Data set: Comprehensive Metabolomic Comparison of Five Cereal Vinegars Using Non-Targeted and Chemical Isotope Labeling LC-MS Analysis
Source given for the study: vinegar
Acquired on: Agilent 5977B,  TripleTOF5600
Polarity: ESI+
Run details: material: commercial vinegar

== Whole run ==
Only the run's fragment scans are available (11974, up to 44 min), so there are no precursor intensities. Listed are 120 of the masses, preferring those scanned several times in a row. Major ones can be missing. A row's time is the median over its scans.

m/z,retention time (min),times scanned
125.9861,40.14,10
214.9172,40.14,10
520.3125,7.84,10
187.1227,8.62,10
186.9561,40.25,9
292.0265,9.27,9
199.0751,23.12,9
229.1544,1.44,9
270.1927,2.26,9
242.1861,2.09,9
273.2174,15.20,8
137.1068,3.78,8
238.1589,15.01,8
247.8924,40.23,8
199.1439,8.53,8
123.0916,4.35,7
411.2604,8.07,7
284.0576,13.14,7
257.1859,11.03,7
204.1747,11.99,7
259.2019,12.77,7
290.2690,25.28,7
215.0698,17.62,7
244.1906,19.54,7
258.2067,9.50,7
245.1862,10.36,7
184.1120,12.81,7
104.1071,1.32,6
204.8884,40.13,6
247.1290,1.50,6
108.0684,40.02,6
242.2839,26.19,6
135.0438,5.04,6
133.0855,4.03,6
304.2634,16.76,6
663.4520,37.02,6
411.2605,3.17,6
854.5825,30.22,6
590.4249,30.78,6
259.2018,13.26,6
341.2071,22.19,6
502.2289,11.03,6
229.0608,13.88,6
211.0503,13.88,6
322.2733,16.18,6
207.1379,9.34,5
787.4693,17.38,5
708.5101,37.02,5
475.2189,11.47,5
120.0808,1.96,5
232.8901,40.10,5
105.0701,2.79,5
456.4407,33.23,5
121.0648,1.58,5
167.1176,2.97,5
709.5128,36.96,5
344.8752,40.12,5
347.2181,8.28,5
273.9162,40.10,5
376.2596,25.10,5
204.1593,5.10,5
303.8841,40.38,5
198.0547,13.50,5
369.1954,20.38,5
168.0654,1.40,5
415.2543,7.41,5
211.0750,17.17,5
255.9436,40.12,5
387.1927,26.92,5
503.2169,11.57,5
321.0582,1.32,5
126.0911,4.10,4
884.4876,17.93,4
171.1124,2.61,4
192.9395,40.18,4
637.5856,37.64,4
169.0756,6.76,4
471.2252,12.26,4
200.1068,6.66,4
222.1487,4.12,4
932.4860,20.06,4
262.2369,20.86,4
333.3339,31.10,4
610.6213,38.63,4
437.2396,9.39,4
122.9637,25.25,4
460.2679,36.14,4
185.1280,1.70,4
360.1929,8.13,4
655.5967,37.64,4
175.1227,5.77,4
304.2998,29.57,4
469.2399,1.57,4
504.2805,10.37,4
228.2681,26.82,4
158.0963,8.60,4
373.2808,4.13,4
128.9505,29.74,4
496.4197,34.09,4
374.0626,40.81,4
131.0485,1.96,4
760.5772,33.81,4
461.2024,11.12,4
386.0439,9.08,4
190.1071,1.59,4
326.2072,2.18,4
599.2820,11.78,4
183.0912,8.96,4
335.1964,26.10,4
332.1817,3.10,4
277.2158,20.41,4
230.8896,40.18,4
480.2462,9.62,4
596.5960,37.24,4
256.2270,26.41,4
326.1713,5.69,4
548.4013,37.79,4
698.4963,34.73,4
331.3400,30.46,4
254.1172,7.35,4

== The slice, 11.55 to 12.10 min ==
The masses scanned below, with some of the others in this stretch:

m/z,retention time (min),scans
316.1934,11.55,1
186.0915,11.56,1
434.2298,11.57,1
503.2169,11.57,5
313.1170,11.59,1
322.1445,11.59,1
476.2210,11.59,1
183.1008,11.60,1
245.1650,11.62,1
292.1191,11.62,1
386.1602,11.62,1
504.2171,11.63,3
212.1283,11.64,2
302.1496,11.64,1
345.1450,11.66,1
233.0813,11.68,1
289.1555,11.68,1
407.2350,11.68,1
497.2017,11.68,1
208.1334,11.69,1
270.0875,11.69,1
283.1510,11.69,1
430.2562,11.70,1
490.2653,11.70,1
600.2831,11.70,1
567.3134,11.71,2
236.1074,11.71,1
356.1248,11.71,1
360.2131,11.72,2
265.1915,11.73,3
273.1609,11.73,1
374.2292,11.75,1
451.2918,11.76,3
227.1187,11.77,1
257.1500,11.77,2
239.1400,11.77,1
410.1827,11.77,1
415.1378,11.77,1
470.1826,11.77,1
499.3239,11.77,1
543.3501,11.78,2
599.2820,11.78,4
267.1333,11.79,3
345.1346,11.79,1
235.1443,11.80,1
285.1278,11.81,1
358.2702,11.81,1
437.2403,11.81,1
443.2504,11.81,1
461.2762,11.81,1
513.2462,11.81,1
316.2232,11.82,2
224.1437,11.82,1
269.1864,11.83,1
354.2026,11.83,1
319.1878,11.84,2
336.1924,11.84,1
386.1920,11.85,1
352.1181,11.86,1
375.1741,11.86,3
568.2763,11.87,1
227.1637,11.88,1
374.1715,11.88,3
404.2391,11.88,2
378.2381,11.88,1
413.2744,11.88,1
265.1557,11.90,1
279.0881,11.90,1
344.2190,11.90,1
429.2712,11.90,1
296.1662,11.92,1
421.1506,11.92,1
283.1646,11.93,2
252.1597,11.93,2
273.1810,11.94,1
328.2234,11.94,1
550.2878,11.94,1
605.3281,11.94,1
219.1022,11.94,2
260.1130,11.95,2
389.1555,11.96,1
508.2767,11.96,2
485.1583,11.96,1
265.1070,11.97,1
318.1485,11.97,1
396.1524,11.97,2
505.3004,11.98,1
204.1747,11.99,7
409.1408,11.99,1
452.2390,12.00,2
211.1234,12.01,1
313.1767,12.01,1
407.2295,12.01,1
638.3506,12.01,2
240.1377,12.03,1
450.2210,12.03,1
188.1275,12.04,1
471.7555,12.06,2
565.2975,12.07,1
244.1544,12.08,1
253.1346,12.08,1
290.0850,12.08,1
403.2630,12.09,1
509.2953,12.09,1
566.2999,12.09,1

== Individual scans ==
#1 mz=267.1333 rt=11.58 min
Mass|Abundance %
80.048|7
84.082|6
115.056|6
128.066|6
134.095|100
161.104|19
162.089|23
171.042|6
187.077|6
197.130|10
Tentative composition C13H19N2O4+. The call may need more than this one scan.

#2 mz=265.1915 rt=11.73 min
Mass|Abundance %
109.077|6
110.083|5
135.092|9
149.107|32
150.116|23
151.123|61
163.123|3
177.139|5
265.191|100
Composition C15H25N2O2+; not identified further. Estimated probability 1.00. Class: Carboxylic acids and derivatives.
Peak assignments:
  109.077 = C6H9N2+
  135.092 = C8H11N2+
  149.107 = C9H13N2+
  150.116 = C9H14N2+•
  151.123 = C9H15N2+
  163.123 = C10H15N2+
  177.139 = C11H17N2+ (C4H8O2 lost)
  265.191 = C15H25N2O2+ precursor

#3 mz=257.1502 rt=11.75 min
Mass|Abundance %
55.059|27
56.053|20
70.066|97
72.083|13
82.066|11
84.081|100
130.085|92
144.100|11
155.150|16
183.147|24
Likely formula C12H20N2O4 ([M+H]+, ion C12H21N2O4+). A better scan would help confirm this. Estimated probability 0.77.
Peak assignments:
  70.066 = C4H8N+
  82.066 = C5H8N+
  84.081 = C5H10N+

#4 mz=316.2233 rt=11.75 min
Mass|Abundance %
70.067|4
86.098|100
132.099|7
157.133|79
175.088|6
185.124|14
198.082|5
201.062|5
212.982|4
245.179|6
By mass alone: 86.098 C5H12N+. Commonly read as 86.098 (leucine or isoleucine immonium), though other structures fit. Candidate ion formulas, none certain: C15H30N3O4+, score 0.16.

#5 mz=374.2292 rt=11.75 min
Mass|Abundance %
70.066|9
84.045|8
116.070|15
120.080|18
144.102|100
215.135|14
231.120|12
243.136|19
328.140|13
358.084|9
By mass alone: 120.080 C8H10N+, 116.070 C5H10NO2+, 84.045 C4H6NO+, 70.066 C4H8N+. Commonly read as 120.080 (phenylalanine immonium), though other structures fit.

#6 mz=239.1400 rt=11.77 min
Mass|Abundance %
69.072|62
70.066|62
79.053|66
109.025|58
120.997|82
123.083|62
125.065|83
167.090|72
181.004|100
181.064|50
By mass alone: 70.066 C4H8N+. Commonly read as 70.066 (proline immonium), though other structures fit.

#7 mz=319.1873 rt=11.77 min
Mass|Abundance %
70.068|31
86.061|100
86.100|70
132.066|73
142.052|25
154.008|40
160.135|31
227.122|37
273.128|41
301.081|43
By mass alone: 132.066 C5H10NO3+, 86.061 C4H8NO+.

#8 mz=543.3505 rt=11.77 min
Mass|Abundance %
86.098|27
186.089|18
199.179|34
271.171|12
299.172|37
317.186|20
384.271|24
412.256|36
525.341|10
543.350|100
Likely formula C25H46N6O7 ([M+H]+, ion C25H47N6O7+). Estimated probability 0.90.
Peak assignments:
  299.172 = C13H23N4O4+
  384.271 = C16H38N3O7+
  412.256 = C19H34N5O5+
  525.341 = C25H45N6O6+ (H2O lost)
  543.350 = C25H47N6O7+ precursor

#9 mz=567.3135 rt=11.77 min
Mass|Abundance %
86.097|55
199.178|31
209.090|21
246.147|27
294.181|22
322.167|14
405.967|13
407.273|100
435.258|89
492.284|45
Tentative composition C26H43N6O8+. Estimated probability 0.59.
Candidates for C26H42N6O8 [M+H]+, with the chance of each:
  13% CCC(C)C(NC(=O)C(NC(=O)C1CCCN1C(=O)C1CCC(=O)N1)C(C)CC)C(=O)NC(CC(N)=O)C(=O)O (in silico)
  87% none of these
Peak assignments:
  86.097 = C5H12N+
  294.181 = C15H24N3O3+
  322.167 = C17H24NO5+
  435.258 = C17H35N6O7+
  492.284 = C24H38N5O6+ (C2H5NO2 lost)

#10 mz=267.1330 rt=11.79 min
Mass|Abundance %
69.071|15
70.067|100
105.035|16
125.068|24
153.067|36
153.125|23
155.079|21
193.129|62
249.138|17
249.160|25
Tentative composition C13H19N2O4+. The call may need more than this one scan.

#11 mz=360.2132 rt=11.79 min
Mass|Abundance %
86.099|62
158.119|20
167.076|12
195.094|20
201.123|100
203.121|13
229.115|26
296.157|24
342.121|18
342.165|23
Composition C16H30N3O6+; not identified further. A better scan would help confirm this.

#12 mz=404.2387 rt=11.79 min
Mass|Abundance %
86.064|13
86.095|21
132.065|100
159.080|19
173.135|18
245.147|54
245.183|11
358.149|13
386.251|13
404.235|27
By mass alone: 132.065 C5H10NO3+.

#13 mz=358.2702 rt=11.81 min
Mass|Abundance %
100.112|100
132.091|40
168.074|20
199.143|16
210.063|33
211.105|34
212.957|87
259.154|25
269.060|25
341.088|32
By mass alone: 100.112 C6H14N+.

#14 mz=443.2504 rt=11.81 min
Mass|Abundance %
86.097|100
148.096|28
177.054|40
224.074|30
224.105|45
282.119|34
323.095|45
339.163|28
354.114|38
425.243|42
Precursor loses H2O to 425.243. By mass alone: 148.096 C6H14NO3+, 86.097 C5H12N+. Commonly read as 86.097 (leucine or isoleucine immonium), though other structures fit.

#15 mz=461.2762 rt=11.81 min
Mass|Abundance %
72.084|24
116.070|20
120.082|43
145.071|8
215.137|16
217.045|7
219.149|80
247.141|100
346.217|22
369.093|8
Likely formula C24H36N4O5 ([M+H]+, ion C24H37N4O5+). Estimated probability 0.95. Class: Polypeptides.
Candidates for C24H36N4O5 [M+H]+, with the chance of each:
  13% CC(C)C(NC(=O)C(N)Cc1ccccc1)C(=O)NC(C(=O)N1CCCC1C(=O)O)C(C)C (in silico)
  3% CC(C)C(N)C(=O)NC(Cc1ccccc1)C(=O)NC(C(=O)N1CCCC1C(=O)O)C(C)C (in silico)
  84% none of these
Peak assignments:
  116.070 = C5H10NO2+
  120.082 = C8H10N+
  219.149 = C13H19N2O+
  247.141 = C9H19N4O4+
  346.217 = C22H26N4+•

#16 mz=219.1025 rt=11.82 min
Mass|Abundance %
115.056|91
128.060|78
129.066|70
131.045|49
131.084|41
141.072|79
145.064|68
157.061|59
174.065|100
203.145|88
Tentative composition C13H15O3+. The call may need more than this one scan. Some main peaks are unassigned, so the spectrum may be mixed.

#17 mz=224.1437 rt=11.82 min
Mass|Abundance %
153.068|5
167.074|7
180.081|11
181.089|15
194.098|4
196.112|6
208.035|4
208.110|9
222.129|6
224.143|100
Likely formula C16H17N ([M+H]+, ion C16H18N+). Estimated probability 0.91.
Peak assignments:
  167.074 = C12H9N+•
  180.081 = C13H10N+ (C3H8 lost)
  181.089 = C13H11N+•
  194.098 = C14H12N+ (C2H6 lost)
  196.112 = C14H14N+ (C2H4 lost)
  224.143 = C16H18N+ precursor

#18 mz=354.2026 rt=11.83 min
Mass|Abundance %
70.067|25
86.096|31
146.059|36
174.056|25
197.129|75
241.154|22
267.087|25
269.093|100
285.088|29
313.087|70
Tentative composition C17H28N3O5+. Another ion of the same compound would help confirm this.

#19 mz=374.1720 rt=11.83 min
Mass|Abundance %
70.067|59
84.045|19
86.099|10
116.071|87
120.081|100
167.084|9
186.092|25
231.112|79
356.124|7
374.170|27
[M+H]+ of C19H23N3O5; a weak lead is O=C1CCC(C(=O)NC(Cc2ccccc2)C(=O)N2CCCC2C(=O)O)N1 or something close to it. Estimated probability 0.58.
Peak assignments:
  84.045 = C4H6NO+
  116.071 = C5H10NO2+
  120.081 = C8H10N+
  186.092 = C12H12NO+
  231.112 = C13H15N2O2+
  374.170 = C19H24N3O5+ precursor

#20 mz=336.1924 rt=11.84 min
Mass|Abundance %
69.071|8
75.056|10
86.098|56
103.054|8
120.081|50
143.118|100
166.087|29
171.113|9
Likely formula C17H25N3O4 ([M+H]+, ion C17H26N3O4+). Estimated probability 0.99.
Candidates for C17H25N3O4 [M+H]+, with the chance of each:
  22% Gly-Ile-Phe, CCC(C)C(NC(=O)CN)C(=O)NC(Cc1ccccc1)C(=O)O
  19% Gly-Leu-Phe, CC(C)CC(NC(=O)CN)C(=O)NC(Cc1ccccc1)C(=O)O
  59% none of these
Peak assignments:
  75.056 = C2H7N2O+
  103.054 = C8H7+
  120.081 = C8H10N+
  143.118 = C7H15N2O+
  166.087 = C9H12NO2+
  171.113 = C8H15N2O2+

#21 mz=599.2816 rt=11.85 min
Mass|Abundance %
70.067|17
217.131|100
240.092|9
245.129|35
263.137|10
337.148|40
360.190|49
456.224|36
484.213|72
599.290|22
Likely formula C29H38N6O8 ([M+H]+, ion C29H39N6O8+). Estimated probability 0.99.
Candidates for C29H38N6O8 [M+H]+, with the chance of each:
  18% NC(=O)CCC(NC(=O)C1CCC(=O)N1)C(=O)N1CCCC1C(=O)NC(Cc1ccccc1)C(=O)N1CCCC1C(=O)O (in silico)
  82% none of these
Peak assignments:
  217.131 = C8H17N4O3+
  245.129 = C14H17N2O2+
  337.148 = C10H21N6O7+
  456.224 = C23H30N5O5+
  599.290 = C29H39N6O8+ precursor

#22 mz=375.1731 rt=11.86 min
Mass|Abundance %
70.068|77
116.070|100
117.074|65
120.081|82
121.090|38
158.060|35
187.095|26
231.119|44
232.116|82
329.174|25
[M+H]+ of C19H23N3O5; a weak lead is O=C1CCC(C(=O)NC(Cc2ccccc2)C(=O)N2CCCC2C(=O)O)N1 or something close to it. What was isolated is the M+1 isotope of that ion. Estimated probability 0.50.

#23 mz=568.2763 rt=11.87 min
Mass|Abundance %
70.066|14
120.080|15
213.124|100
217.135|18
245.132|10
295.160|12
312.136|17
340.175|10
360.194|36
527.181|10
By mass alone: 70.066 C4H8N+.

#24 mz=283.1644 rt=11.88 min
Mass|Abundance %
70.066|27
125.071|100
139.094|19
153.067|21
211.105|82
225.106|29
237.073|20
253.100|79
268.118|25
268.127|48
Tentative composition C14H23N2O4+. Another ion of the same compound would help confirm this. Some main peaks are unassigned, so the spectrum may be mixed.

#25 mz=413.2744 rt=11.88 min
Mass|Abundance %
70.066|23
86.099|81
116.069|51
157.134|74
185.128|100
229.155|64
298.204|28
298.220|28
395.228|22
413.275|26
Tentative composition C20H37N4O5+. Estimated probability 0.58.
Peak assignments:
  70.066 = C4H8N+
  157.134 = C8H17N2O+
  185.128 = C9H17N2O2+
  229.155 = C11H21N2O3+
  298.204 = C19H26N2O+•
  413.275 = C20H37N4O5+ precursor

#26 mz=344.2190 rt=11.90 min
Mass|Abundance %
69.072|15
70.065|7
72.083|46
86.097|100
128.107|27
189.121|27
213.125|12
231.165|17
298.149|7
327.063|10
Likely formula C16H29N3O5 ([M+H]+, ion C16H30N3O5+). Estimated probability 0.92.
Peak assignments:
  70.065 = C4H8N+
  86.097 = C5H12N+
  128.107 = C7H14NO+
  213.125 = C10H17N2O3+

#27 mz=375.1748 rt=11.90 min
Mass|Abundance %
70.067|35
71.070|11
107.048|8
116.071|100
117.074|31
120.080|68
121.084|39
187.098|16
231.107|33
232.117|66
Tentative composition C19H24N3O5+. What was isolated is the M+1 isotope of that ion.

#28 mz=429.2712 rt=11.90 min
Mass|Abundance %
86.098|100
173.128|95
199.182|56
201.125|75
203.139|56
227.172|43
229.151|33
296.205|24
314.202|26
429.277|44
Likely formula C20H36N4O6 ([M+H]+, ion C20H37N4O6+). Estimated probability 0.94.
Peak assignments:
  173.128 = C8H17N2O2+
  199.182 = C11H23N2O+
  201.125 = C9H17N2O3+
  203.139 = C9H19N2O3+

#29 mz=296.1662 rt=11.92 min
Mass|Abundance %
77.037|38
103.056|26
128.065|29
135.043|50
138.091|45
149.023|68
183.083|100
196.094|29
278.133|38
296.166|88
By mass alone: 103.056 C8H7+.

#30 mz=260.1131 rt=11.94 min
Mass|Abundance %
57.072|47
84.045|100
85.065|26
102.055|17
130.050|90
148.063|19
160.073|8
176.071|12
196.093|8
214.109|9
Likely formula C11H17NO6 ([M+H]+, ion C11H18NO6+). Estimated probability 0.76.
Peak assignments:
  84.045 = C4H6NO+
  85.065 = C5H9O+
  102.055 = C4H8NO2+
  130.050 = C5H8NO3+
  176.071 = C10H10NO2+
  214.109 = C10H16NO4+ (CH2O2 lost)

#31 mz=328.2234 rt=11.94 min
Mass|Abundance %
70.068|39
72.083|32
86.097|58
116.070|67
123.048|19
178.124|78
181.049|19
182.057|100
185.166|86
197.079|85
Likely formula C16H29N3O4 ([M+H]+, ion C16H30N3O4+). Estimated probability 0.94. Class: Carboxylic acids and derivatives.
Peak assignments:
  86.097 = C5H12N+
  116.070 = C5H10NO2+
  178.124 = C11H16NO+
  182.057 = C9H10O4+•
  185.166 = C10H21N2O+
  197.079 = C8H11N3O3+•

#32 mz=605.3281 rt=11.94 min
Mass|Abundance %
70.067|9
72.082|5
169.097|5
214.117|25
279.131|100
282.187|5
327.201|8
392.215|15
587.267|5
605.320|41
Likely formula C29H44N6O8 ([M+H]+, ion C29H45N6O8+). Estimated probability 0.98. Class: Polypeptides.
Peak assignments:
  169.097 = C8H13N2O2+
  214.117 = C7H14N6O2+•
  279.131 = C9H19N4O6+
  282.187 = C19H24NO+
  392.215 = C15H30N5O7+

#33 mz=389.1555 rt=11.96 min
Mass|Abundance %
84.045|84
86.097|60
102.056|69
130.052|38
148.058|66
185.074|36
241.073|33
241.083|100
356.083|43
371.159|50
By mass alone: 86.097 C5H12N+, 84.045 C4H6NO+. Commonly read as 86.097 (leucine or isoleucine immonium), 84.045 (glutamate or glutamine fragment), though other structures fit.

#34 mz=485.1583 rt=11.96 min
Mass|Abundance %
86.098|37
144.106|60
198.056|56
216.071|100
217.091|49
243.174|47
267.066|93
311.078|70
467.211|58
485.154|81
By mass alone: 86.098 C5H12N+. Commonly read as 86.098 (leucine or isoleucine immonium), though other structures fit.

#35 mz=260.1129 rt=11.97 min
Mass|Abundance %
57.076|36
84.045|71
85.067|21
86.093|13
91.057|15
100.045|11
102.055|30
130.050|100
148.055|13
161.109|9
Likely formula C11H17NO6 ([M+H]+, ion C11H18NO6+). Estimated probability 0.88. Class: Carboxylic acids and derivatives.
Peak assignments:
  84.045 = C4H6NO+
  102.055 = C4H8NO2+
  130.050 = C5H8NO3+

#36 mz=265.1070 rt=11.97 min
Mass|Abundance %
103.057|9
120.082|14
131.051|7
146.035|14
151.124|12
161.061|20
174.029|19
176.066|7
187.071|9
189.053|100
By mass alone: 120.082 C8H10N+.

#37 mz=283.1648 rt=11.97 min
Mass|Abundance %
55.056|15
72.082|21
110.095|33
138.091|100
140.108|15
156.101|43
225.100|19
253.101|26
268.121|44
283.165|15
Tentative composition C14H23N2O4+. Another ion of the same compound would help confirm this.

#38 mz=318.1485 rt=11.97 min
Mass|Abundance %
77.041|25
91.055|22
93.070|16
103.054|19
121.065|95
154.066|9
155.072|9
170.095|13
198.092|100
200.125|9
By mass alone: 103.054 C8H7+, 93.070 C7H9+, 91.055 C7H7+. Commonly read as 91.055 (benzyl or tropylium), though other structures fit. Candidate ion formulas, none certain: C13H24N3O4S+, score 0.33.

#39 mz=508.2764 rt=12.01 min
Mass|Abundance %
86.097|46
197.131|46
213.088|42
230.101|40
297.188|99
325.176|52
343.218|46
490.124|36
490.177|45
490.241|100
Tentative composition C24H38N5O7+. The call may need more than this one scan. Estimated probability 0.59.
Peak assignments:
  86.097 = C5H12N+
  213.088 = C9H13N2O4+
  230.101 = C8H14N4O4+•
  325.176 = C16H25N2O5+
  343.218 = C12H31N4O7+
  490.241 = C24H34N4O7+•

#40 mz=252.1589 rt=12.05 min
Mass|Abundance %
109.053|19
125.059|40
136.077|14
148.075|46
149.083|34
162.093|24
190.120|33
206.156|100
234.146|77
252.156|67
By mass alone: 136.077 C8H10NO+.

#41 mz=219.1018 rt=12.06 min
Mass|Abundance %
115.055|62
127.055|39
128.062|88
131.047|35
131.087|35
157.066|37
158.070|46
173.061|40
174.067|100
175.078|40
Composition C13H15O3+; not identified further. Estimated probability 1.00.
Peak assignments:
  115.055 = C9H7+
  127.055 = C10H7+ (C3H8O3 lost)
  128.062 = C10H8+•
  157.066 = C11H9O+ (C2H6O2 lost)
  173.061 = C11H9O2+ (C2H6O lost)
  174.067 = C11H10O2+•

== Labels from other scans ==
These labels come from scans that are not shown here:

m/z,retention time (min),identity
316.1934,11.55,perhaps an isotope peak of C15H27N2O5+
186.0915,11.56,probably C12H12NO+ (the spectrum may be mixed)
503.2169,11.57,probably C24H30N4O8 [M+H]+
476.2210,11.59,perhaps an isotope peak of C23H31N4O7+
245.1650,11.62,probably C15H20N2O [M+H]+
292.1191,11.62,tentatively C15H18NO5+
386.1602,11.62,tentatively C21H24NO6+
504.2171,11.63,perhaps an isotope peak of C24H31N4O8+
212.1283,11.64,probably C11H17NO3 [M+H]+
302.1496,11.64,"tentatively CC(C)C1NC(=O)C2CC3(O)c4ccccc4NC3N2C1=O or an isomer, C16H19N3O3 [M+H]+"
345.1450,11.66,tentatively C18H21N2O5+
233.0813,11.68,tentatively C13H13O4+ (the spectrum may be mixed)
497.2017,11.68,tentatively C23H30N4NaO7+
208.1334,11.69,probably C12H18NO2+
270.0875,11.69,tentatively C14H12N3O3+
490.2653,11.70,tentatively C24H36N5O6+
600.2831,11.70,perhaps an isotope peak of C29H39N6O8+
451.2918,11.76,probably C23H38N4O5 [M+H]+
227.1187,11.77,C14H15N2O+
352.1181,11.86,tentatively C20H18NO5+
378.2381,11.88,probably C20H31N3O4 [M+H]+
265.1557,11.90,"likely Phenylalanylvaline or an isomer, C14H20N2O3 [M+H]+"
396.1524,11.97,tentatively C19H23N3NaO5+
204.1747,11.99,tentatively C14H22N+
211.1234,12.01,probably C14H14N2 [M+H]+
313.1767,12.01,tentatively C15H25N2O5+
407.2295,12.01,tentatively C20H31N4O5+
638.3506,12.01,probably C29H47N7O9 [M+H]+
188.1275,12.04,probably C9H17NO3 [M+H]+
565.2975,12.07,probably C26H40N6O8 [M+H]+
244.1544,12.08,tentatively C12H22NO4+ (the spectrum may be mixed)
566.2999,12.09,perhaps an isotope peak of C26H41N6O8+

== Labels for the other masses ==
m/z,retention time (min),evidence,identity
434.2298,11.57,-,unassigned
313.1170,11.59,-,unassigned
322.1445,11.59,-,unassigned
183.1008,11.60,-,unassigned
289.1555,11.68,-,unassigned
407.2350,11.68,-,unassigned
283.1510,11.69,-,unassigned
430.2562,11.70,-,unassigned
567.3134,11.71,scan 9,tentatively C26H43N6O8+
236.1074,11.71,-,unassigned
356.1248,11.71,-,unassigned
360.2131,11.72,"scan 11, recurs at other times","probably C16H30N3O6+ (perhaps background, or a peak's tail)"
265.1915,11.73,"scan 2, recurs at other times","C15H25N2O2+ (perhaps background, or a peak's tail)"
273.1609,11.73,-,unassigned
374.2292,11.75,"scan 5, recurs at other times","unassigned (perhaps background, or a peak's tail)"
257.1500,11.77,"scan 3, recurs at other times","probably C12H20N2O4 [M+H]+ (perhaps background, or a peak's tail)"
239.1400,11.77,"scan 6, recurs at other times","unassigned (perhaps background, or a peak's tail)"
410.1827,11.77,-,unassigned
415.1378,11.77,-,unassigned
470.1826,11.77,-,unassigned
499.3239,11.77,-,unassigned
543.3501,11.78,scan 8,probably C25H46N6O7 [M+H]+
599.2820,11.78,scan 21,probably C29H38N6O8 [M+H]+
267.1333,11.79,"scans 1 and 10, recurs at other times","tentatively C13H19N2O4+ (perhaps background, or a peak's tail)"
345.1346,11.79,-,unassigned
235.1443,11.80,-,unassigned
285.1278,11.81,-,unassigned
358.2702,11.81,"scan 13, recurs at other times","unassigned (perhaps background, or a peak's tail)"
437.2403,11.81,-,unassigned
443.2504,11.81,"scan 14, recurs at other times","unassigned (perhaps background, or a peak's tail)"
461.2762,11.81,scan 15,probably C24H36N4O5 [M+H]+
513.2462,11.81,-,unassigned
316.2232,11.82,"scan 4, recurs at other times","unassigned (perhaps background, or a peak's tail)"
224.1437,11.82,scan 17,probably C16H17N [M+H]+
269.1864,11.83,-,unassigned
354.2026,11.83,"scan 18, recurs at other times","tentatively C17H28N3O5+ (perhaps background, or a peak's tail)"
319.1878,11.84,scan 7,unassigned
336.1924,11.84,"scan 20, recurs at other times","probably C17H25N3O4 [M+H]+ (perhaps background, or a peak's tail)"
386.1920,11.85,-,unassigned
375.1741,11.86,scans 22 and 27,perhaps an isotope peak of C19H24N3O5+
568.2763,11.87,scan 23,unassigned
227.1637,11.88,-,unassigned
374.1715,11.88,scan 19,"tentatively O=C1CCC(C(=O)NC(Cc2ccccc2)C(=O)N2CCCC2C(=O)O)N1 or an isomer, C19H23N3O5 [M+H]+"
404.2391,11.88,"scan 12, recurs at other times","unassigned (perhaps background, or a peak's tail)"
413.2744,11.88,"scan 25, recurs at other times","tentatively C20H37N4O5+ (perhaps background, or a peak's tail)"
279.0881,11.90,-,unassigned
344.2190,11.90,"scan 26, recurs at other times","probably C16H29N3O5 [M+H]+ (perhaps background, or a peak's tail)"
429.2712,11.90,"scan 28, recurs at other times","probably C20H36N4O6 [M+H]+ (perhaps background, or a peak's tail)"
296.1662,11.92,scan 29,unassigned
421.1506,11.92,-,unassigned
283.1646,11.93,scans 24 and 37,tentatively C14H23N2O4+ (the spectrum may be mixed)
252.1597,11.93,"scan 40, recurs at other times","unassigned (perhaps background, or a peak's tail)"
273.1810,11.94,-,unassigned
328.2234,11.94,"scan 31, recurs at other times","probably C16H29N3O4 [M+H]+ (perhaps background, or a peak's tail)"
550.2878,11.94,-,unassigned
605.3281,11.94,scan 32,probably C29H44N6O8 [M+H]+
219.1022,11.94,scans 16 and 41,tentatively C13H15O3+ (the spectrum may be mixed)
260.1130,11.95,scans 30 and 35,probably C11H17NO6 [M+H]+
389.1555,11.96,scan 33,unassigned
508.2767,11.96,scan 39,tentatively C24H38N5O7+
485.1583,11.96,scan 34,unassigned
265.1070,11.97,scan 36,unassigned
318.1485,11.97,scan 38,unassigned
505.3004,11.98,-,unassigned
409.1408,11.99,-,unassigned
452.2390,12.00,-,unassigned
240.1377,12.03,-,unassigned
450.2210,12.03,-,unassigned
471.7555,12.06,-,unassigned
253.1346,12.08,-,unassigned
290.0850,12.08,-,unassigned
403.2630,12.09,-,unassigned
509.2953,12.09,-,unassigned